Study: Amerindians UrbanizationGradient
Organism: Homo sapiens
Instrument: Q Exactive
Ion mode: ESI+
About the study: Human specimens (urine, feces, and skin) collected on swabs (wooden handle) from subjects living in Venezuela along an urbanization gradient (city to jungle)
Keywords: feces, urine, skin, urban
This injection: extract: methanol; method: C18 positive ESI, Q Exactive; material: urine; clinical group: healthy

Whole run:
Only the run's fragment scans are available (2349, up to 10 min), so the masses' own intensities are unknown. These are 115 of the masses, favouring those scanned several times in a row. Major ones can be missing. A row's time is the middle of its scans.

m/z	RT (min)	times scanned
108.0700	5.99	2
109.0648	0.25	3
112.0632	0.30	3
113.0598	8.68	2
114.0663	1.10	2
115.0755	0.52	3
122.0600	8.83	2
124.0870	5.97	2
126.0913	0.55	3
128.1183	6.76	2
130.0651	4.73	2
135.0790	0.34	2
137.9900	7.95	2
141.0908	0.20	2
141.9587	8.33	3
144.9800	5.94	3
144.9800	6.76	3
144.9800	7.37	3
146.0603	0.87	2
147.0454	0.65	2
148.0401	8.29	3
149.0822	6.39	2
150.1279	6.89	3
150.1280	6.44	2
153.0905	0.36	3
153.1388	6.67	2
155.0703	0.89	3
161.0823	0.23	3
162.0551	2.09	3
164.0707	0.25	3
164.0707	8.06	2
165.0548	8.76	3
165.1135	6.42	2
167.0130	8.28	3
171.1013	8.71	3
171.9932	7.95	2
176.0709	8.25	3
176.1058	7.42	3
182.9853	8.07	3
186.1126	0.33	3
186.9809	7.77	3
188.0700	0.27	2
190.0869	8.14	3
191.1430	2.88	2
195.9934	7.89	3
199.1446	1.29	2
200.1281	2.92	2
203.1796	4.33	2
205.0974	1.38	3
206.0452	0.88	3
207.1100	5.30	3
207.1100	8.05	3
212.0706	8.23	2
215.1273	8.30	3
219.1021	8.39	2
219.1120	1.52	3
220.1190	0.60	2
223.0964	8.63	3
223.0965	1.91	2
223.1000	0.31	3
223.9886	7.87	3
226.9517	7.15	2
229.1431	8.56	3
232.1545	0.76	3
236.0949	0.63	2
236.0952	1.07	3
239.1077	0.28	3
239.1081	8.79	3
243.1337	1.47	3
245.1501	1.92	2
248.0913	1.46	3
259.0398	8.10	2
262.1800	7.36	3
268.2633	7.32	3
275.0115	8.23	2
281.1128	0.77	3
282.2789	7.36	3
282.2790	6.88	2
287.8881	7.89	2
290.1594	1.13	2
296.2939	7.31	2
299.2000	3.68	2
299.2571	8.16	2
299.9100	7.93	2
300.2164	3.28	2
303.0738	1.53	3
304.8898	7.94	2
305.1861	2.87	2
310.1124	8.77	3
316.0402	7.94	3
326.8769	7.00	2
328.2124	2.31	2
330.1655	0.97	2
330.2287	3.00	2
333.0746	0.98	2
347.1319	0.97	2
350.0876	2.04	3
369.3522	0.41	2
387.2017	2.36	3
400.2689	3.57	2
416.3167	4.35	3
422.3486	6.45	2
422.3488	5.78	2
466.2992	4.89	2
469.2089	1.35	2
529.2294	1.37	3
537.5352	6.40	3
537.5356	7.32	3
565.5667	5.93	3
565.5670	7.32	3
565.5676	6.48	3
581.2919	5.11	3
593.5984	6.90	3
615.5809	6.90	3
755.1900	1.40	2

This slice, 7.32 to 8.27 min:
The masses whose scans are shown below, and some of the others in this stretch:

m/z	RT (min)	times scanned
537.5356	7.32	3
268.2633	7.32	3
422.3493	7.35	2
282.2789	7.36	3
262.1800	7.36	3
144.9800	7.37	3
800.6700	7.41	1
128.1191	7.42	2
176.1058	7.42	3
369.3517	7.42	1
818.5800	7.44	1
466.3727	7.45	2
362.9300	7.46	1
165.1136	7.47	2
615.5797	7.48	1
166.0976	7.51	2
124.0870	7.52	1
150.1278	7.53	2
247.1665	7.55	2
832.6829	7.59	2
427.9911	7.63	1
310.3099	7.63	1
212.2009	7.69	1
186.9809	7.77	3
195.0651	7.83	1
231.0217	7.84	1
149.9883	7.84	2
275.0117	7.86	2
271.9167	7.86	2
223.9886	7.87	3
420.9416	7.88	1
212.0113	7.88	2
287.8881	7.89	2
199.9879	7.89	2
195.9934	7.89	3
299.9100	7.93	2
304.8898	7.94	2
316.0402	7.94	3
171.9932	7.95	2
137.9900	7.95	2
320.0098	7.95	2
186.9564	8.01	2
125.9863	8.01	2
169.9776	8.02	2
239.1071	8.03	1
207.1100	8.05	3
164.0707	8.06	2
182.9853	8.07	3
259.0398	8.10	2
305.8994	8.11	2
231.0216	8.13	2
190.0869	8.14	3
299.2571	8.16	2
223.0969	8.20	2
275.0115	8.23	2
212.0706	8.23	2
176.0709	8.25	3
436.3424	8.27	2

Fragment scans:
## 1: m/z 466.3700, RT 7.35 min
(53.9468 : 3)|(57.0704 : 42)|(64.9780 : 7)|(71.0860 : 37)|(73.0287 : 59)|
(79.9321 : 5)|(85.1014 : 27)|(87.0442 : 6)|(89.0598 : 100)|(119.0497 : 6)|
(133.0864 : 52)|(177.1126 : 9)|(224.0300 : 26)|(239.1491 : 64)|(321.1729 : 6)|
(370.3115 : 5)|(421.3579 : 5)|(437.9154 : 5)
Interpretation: By mass alone: 133.0864 C6H13O3+, 89.0598 C4H9O2+, 87.0442 C4H7O2+, 85.1014 C6H13+, 73.0287 C3H5O2+, 71.0860 C5H11+, 57.0704 C4H9+.

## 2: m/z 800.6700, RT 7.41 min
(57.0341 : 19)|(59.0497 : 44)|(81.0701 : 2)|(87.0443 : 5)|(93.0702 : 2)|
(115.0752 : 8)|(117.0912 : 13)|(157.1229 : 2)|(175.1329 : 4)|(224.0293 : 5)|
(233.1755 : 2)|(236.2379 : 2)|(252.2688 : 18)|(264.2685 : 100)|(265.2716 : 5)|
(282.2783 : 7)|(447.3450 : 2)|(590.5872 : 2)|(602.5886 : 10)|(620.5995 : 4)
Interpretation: By mass alone: 117.0912 C6H13O2+, 87.0443 C4H7O2+, 59.0497 C3H7O+, 57.0341 C3H5O+.

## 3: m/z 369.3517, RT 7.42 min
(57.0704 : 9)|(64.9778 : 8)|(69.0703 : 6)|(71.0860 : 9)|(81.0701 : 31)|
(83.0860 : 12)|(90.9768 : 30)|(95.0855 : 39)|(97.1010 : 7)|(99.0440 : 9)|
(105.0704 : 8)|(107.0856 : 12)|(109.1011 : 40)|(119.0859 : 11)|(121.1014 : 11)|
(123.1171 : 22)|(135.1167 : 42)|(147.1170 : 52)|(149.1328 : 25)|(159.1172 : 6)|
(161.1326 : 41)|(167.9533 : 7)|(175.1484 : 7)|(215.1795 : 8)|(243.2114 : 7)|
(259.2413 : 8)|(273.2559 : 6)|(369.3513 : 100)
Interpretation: Ion formula C27H45+; adduct and structure open. Estimated probability 1.00. Class: Steroids and steroid derivatives.
Peak assignments: m/z 369.3513 precursor; m/z 259.2413 C19H31+; m/z 243.2114 C18H27+; m/z 215.1795 C16H23+; m/z 175.1484 C13H19+; m/z 161.1326 C12H17+; m/z 159.1172 C12H15+; m/z 149.1328 C11H17+; m/z 147.1170 C11H15+; m/z 135.1167 C10H15+; m/z 123.1171 C9H15+; m/z 121.1014 C9H13+; m/z 119.0859 C9H11+; m/z 109.1011 C8H13+; m/z 107.0856 C8H11+; m/z 105.0704 C8H9+; m/z 97.1010 C7H13+; m/z 95.0855 C7H11+; m/z 83.0860 C6H11+; m/z 81.0701 C6H9+; m/z 71.0860 C5H11+; m/z 69.0703 C5H9+; m/z 57.0704 C4H9+

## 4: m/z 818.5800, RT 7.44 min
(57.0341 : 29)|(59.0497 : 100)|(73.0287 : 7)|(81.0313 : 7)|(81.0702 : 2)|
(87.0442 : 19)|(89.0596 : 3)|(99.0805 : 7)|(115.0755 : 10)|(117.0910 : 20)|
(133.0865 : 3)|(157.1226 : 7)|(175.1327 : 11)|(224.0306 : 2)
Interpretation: By mass alone: 157.1226 C9H17O2+, 117.0910 C6H13O2+, 115.0755 C6H11O2+, 99.0805 C6H11O+, 87.0442 C4H7O2+, 73.0287 C3H5O2+, 59.0497 C3H7O+, 57.0341 C3H5O+.

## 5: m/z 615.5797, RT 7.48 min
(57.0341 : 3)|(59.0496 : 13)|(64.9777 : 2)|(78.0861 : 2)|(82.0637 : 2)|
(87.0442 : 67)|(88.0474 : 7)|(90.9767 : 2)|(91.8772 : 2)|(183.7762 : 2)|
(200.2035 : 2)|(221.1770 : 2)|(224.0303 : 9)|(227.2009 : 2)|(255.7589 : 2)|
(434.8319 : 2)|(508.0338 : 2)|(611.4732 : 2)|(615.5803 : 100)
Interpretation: Reads as inorganic or metal-containing ion. This scan alone may not settle the call. Estimated probability 0.78.

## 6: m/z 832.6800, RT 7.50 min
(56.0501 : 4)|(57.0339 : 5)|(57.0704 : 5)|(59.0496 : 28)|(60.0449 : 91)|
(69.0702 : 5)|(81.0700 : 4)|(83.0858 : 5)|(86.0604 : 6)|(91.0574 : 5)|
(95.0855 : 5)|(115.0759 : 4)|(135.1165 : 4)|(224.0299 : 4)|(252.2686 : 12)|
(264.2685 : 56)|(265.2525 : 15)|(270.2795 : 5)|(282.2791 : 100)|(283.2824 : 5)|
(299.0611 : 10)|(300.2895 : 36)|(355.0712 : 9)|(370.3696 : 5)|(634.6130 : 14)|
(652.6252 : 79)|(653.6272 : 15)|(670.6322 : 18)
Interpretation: By mass alone: 86.0604 C4H8NO+, 60.0449 C2H6NO+, 59.0496 C3H7O+, 57.0704 C4H9+, 57.0339 C3H5O+.

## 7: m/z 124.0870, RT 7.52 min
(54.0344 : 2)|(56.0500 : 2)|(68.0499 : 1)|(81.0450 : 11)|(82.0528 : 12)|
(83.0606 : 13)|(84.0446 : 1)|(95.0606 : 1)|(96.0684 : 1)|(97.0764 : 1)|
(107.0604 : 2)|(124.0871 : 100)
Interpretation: Ion formula C6H10N3+; adduct and structure open. Estimated probability 1.00.
Peak assignments: m/z 124.0871 precursor; m/z 107.0604 C6H7N2+ (NH3 lost); m/z 97.0764 C5H9N2+ (HCN lost); m/z 95.0606 C5H7N2+ (CH3N lost); m/z 83.0606 C4H7N2+ (C2H3N lost); m/z 81.0450 C4H5N2+ (C2H5N lost); m/z 68.0499 C4H6N+ (C2H4N2 lost); m/z 56.0500 C3H6N+ (C3H4N2 lost); m/z 54.0344 C3H4N+ (C3H6N2 lost)

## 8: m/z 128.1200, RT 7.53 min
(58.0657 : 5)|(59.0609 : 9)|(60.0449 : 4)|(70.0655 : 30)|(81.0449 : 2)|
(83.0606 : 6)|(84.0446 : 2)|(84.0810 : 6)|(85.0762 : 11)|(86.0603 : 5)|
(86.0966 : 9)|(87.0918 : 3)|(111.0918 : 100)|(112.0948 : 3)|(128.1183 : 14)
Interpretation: By mass alone: 111.0918 C6H11N2+, 86.0966 C5H12N+, 85.0762 C4H9N2+, 84.0810 C5H10N+, 83.0606 C4H7N2+, 70.0655 C4H8N+, 59.0609 C2H7N2+, 58.0657 C3H8N+.

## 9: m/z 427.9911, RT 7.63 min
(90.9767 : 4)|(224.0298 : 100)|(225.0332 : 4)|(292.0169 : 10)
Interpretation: No annotation.

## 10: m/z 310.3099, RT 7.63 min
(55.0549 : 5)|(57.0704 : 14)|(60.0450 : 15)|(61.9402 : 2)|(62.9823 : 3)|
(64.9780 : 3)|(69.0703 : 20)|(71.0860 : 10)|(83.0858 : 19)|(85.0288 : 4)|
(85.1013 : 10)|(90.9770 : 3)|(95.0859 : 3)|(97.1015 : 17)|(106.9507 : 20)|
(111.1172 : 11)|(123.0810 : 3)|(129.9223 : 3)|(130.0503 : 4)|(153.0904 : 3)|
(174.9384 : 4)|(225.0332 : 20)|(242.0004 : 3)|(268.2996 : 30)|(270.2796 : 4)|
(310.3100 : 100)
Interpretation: Ion formula C20H40NO+; adduct and structure open. Estimated probability 1.00.
Peak assignments: m/z 310.3100 precursor; m/z 270.2796 C17H36NO+ (C3H4 lost); m/z 268.2996 C18H38N+ (C2H2O lost); m/z 123.0810 C8H11O+; m/z 111.1172 C8H15+; m/z 97.1015 C7H13+; m/z 95.0859 C7H11+; m/z 85.1013 C6H13+; m/z 83.0858 C6H11+; m/z 71.0860 C5H11+; m/z 69.0703 C5H9+; m/z 60.0450 C2H6NO+; m/z 57.0704 C4H9+; m/z 55.0549 C4H7+

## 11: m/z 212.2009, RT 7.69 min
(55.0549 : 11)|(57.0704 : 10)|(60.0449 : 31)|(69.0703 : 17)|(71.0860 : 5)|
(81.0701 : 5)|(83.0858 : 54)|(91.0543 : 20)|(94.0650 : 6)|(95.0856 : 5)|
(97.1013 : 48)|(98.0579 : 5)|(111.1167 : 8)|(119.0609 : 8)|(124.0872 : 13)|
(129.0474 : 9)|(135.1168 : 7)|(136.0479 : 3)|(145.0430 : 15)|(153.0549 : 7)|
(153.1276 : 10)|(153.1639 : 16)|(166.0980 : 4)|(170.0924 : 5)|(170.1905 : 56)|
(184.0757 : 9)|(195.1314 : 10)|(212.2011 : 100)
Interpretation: Ion formula C13H26NO+; adduct and structure open. Estimated probability 1.00.
Peak assignments: m/z 212.2011 precursor; m/z 170.1905 C11H24N+ (C2H2O lost); m/z 153.1639 C11H21+ (C2H5NO lost); m/z 153.1276 C10H17O+ (C3H9N lost); m/z 135.1168 C10H15+; m/z 111.1167 C8H15+; m/z 97.1013 C7H13+; m/z 95.0856 C7H11+; m/z 94.0650 C6H8N+; m/z 91.0543 C7H7+; m/z 83.0858 C6H11+; m/z 81.0701 C6H9+; m/z 71.0860 C5H11+; m/z 69.0703 C5H9+; m/z 60.0449 C2H6NO+; m/z 57.0704 C4H9+; m/z 55.0549 C4H7+

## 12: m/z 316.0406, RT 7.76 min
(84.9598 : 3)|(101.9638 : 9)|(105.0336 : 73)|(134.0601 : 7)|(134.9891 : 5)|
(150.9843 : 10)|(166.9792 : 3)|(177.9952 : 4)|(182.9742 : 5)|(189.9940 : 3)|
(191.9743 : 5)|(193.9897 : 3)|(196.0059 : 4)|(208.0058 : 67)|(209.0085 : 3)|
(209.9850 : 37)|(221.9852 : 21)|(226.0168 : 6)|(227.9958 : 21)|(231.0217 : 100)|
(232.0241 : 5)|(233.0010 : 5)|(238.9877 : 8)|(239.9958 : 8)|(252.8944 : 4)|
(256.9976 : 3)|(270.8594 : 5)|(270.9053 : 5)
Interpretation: Candidate ion formulas, none certain: C6H16NNaO10P+, score 0.10.

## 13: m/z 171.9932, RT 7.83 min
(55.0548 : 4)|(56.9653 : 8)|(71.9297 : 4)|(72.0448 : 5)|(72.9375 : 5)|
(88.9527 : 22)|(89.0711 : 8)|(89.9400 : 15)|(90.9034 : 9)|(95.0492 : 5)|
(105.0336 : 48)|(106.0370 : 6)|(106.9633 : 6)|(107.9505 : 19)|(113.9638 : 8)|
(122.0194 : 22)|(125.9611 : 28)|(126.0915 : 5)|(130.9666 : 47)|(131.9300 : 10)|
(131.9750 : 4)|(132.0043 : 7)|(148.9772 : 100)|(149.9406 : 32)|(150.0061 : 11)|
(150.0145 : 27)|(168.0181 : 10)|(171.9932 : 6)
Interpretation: Reads as inorganic or metal-containing ion. Estimated probability 0.80.

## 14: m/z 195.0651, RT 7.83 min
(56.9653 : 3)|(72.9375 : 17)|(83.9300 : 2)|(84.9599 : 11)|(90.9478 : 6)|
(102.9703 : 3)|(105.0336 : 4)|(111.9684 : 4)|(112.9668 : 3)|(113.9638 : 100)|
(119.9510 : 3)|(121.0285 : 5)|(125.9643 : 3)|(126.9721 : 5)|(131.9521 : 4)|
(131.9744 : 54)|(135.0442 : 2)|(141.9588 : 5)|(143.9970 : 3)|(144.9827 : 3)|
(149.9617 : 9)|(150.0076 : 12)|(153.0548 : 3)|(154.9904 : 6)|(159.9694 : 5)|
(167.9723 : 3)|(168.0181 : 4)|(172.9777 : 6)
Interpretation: Likely formula C10H10O4 ([M+H]+, ion C10H11O4+). Much of the strong signal is not assigned to this ion.

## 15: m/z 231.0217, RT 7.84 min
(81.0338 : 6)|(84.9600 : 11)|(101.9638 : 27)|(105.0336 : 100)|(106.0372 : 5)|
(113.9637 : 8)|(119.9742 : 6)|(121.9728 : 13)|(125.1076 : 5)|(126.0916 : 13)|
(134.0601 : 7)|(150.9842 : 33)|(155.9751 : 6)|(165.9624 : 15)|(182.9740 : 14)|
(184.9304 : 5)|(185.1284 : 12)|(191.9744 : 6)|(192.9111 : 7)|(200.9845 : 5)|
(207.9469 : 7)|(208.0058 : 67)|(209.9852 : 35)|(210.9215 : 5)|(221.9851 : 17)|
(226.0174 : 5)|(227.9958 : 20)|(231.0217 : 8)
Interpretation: Reads as inorganic or metal-containing ion. This scan alone may not settle the call. Estimated probability 0.78.

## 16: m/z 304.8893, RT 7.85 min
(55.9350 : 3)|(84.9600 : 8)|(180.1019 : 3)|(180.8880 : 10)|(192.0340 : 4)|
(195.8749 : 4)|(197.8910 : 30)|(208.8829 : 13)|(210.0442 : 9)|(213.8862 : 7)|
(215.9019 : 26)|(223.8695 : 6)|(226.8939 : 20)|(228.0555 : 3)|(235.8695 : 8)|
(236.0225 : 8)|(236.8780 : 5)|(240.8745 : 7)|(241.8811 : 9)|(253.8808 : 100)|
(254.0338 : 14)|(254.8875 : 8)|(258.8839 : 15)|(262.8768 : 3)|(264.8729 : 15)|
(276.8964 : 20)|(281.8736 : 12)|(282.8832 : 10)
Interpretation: Reads as inorganic or metal-containing ion. Estimated probability 0.80.

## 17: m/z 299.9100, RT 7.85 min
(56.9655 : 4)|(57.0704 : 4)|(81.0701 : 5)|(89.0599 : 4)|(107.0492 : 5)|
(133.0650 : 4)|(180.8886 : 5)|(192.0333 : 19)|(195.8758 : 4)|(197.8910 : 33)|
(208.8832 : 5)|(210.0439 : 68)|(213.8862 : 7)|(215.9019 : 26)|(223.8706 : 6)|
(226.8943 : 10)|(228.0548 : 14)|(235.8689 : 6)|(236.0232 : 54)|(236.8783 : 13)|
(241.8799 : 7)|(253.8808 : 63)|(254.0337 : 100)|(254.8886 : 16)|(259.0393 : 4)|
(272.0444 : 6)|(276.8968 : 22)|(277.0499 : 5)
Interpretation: Reads as inorganic or metal-containing ion. This scan alone may not settle the call. Estimated probability 0.78.

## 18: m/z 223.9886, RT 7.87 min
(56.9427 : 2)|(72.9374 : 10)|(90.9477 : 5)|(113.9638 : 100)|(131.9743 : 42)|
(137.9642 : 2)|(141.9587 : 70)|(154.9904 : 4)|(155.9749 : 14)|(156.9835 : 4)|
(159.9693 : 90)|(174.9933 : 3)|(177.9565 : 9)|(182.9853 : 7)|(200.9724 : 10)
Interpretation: Reads as inorganic or metal-containing ion. Estimated probability 0.80.

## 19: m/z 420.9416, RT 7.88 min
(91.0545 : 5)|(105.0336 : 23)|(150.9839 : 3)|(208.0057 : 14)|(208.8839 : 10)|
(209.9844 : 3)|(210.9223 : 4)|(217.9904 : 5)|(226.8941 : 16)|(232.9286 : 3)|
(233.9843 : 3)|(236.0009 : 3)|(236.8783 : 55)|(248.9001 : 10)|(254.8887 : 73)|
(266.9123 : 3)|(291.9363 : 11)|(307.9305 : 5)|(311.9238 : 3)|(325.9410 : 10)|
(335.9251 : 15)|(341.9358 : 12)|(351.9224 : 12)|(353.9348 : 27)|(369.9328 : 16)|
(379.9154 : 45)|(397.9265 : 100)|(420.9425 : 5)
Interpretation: Reads as inorganic or metal-containing ion. Estimated probability 0.80.

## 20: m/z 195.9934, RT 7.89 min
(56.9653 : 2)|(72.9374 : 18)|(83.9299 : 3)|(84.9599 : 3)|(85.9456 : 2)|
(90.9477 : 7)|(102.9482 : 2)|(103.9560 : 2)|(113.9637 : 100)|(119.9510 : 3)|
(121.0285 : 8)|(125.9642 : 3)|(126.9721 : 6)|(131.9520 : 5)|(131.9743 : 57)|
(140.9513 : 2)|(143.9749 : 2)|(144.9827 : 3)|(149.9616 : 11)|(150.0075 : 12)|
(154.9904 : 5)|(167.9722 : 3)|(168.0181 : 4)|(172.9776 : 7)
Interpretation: Reads as inorganic or metal-containing ion. Estimated probability 0.80.

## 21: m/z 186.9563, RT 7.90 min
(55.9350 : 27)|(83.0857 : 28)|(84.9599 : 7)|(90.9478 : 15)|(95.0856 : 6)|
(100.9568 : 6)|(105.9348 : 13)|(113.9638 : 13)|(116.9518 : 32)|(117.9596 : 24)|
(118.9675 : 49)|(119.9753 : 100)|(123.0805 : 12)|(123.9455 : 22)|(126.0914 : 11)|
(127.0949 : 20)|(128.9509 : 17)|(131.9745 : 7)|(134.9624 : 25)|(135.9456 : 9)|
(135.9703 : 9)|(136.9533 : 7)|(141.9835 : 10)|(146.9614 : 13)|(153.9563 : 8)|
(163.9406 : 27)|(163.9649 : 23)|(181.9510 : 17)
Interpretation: Reads as inorganic or metal-containing ion. Estimated probability 0.80.

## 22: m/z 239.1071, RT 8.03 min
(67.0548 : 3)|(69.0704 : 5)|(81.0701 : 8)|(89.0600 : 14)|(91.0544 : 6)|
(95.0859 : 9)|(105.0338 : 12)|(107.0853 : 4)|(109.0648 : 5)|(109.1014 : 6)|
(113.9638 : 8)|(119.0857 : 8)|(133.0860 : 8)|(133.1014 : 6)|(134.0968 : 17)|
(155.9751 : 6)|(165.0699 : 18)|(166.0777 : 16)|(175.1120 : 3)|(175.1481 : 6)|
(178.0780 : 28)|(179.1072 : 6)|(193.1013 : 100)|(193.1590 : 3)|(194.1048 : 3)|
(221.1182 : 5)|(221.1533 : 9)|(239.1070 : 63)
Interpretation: Ion formula C16H15O2+; adduct and structure open. Estimated probability 1.00.
Peak assignments: m/z 239.1070 precursor; m/z 193.1013 C15H13+ (CH2O2 lost); m/z 178.0780 C14H10+•; m/z 166.0777 C13H10+•; m/z 165.0699 C13H9+ (C3H6O2 lost); m/z 119.0857 C9H11+; m/z 109.0648 C7H9O+; m/z 107.0853 C8H11+; m/z 105.0338 C7H5O+; m/z 91.0544 C7H7+; m/z 81.0701 C6H9+; m/z 69.0704 C5H9+

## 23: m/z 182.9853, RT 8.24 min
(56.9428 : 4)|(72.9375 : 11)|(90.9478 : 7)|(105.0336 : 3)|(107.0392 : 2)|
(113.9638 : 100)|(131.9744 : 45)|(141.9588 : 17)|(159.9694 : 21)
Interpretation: Reads as inorganic or metal-containing ion. Estimated probability 0.80.

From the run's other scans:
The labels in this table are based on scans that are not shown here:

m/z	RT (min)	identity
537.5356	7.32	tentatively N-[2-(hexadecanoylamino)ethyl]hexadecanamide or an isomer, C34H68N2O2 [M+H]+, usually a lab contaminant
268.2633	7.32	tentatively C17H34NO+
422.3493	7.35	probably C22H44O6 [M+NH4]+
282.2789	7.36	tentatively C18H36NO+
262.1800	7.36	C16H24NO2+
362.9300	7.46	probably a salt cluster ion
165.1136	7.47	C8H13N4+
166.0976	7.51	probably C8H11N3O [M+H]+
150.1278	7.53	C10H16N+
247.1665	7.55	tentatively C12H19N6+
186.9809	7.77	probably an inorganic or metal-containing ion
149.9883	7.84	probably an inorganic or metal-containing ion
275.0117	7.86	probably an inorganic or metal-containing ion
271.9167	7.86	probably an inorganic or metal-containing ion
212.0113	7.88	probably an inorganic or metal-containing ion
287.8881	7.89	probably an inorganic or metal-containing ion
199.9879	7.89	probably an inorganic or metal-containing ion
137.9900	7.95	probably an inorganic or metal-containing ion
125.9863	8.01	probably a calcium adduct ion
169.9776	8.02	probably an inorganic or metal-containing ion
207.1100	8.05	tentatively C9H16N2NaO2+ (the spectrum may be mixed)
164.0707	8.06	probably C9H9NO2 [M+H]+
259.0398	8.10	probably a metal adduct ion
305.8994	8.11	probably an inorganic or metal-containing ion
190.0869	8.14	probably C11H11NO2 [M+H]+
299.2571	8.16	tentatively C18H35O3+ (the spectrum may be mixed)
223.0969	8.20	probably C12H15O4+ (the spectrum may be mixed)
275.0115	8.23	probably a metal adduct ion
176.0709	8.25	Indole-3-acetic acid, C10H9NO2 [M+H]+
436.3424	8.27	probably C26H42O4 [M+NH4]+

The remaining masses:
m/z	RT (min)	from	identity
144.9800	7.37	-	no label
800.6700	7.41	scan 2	no label
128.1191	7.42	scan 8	no label
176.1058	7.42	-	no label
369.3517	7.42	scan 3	C27H45+
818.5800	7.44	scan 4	no label
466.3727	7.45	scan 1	no label
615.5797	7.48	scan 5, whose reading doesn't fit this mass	no label
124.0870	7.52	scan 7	C6H10N3+
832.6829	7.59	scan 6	no label
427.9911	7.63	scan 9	no label
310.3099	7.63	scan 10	C20H40NO+
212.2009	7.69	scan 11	C13H26NO+
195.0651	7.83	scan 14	probably C10H10O4 [M+H]+ (the spectrum may be mixed)
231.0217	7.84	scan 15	probably an inorganic or metal-containing ion
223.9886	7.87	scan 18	probably an inorganic or metal-containing ion
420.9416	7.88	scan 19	probably an inorganic or metal-containing ion
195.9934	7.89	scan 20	probably an inorganic or metal-containing ion
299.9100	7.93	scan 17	probably an inorganic or metal-containing ion
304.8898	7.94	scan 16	probably an inorganic or metal-containing ion
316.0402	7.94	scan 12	no label
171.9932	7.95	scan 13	probably an inorganic or metal-containing ion
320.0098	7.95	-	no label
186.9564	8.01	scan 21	probably an inorganic or metal-containing ion
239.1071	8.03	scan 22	C16H15O2+
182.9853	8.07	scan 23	probably an inorganic or metal-containing ion
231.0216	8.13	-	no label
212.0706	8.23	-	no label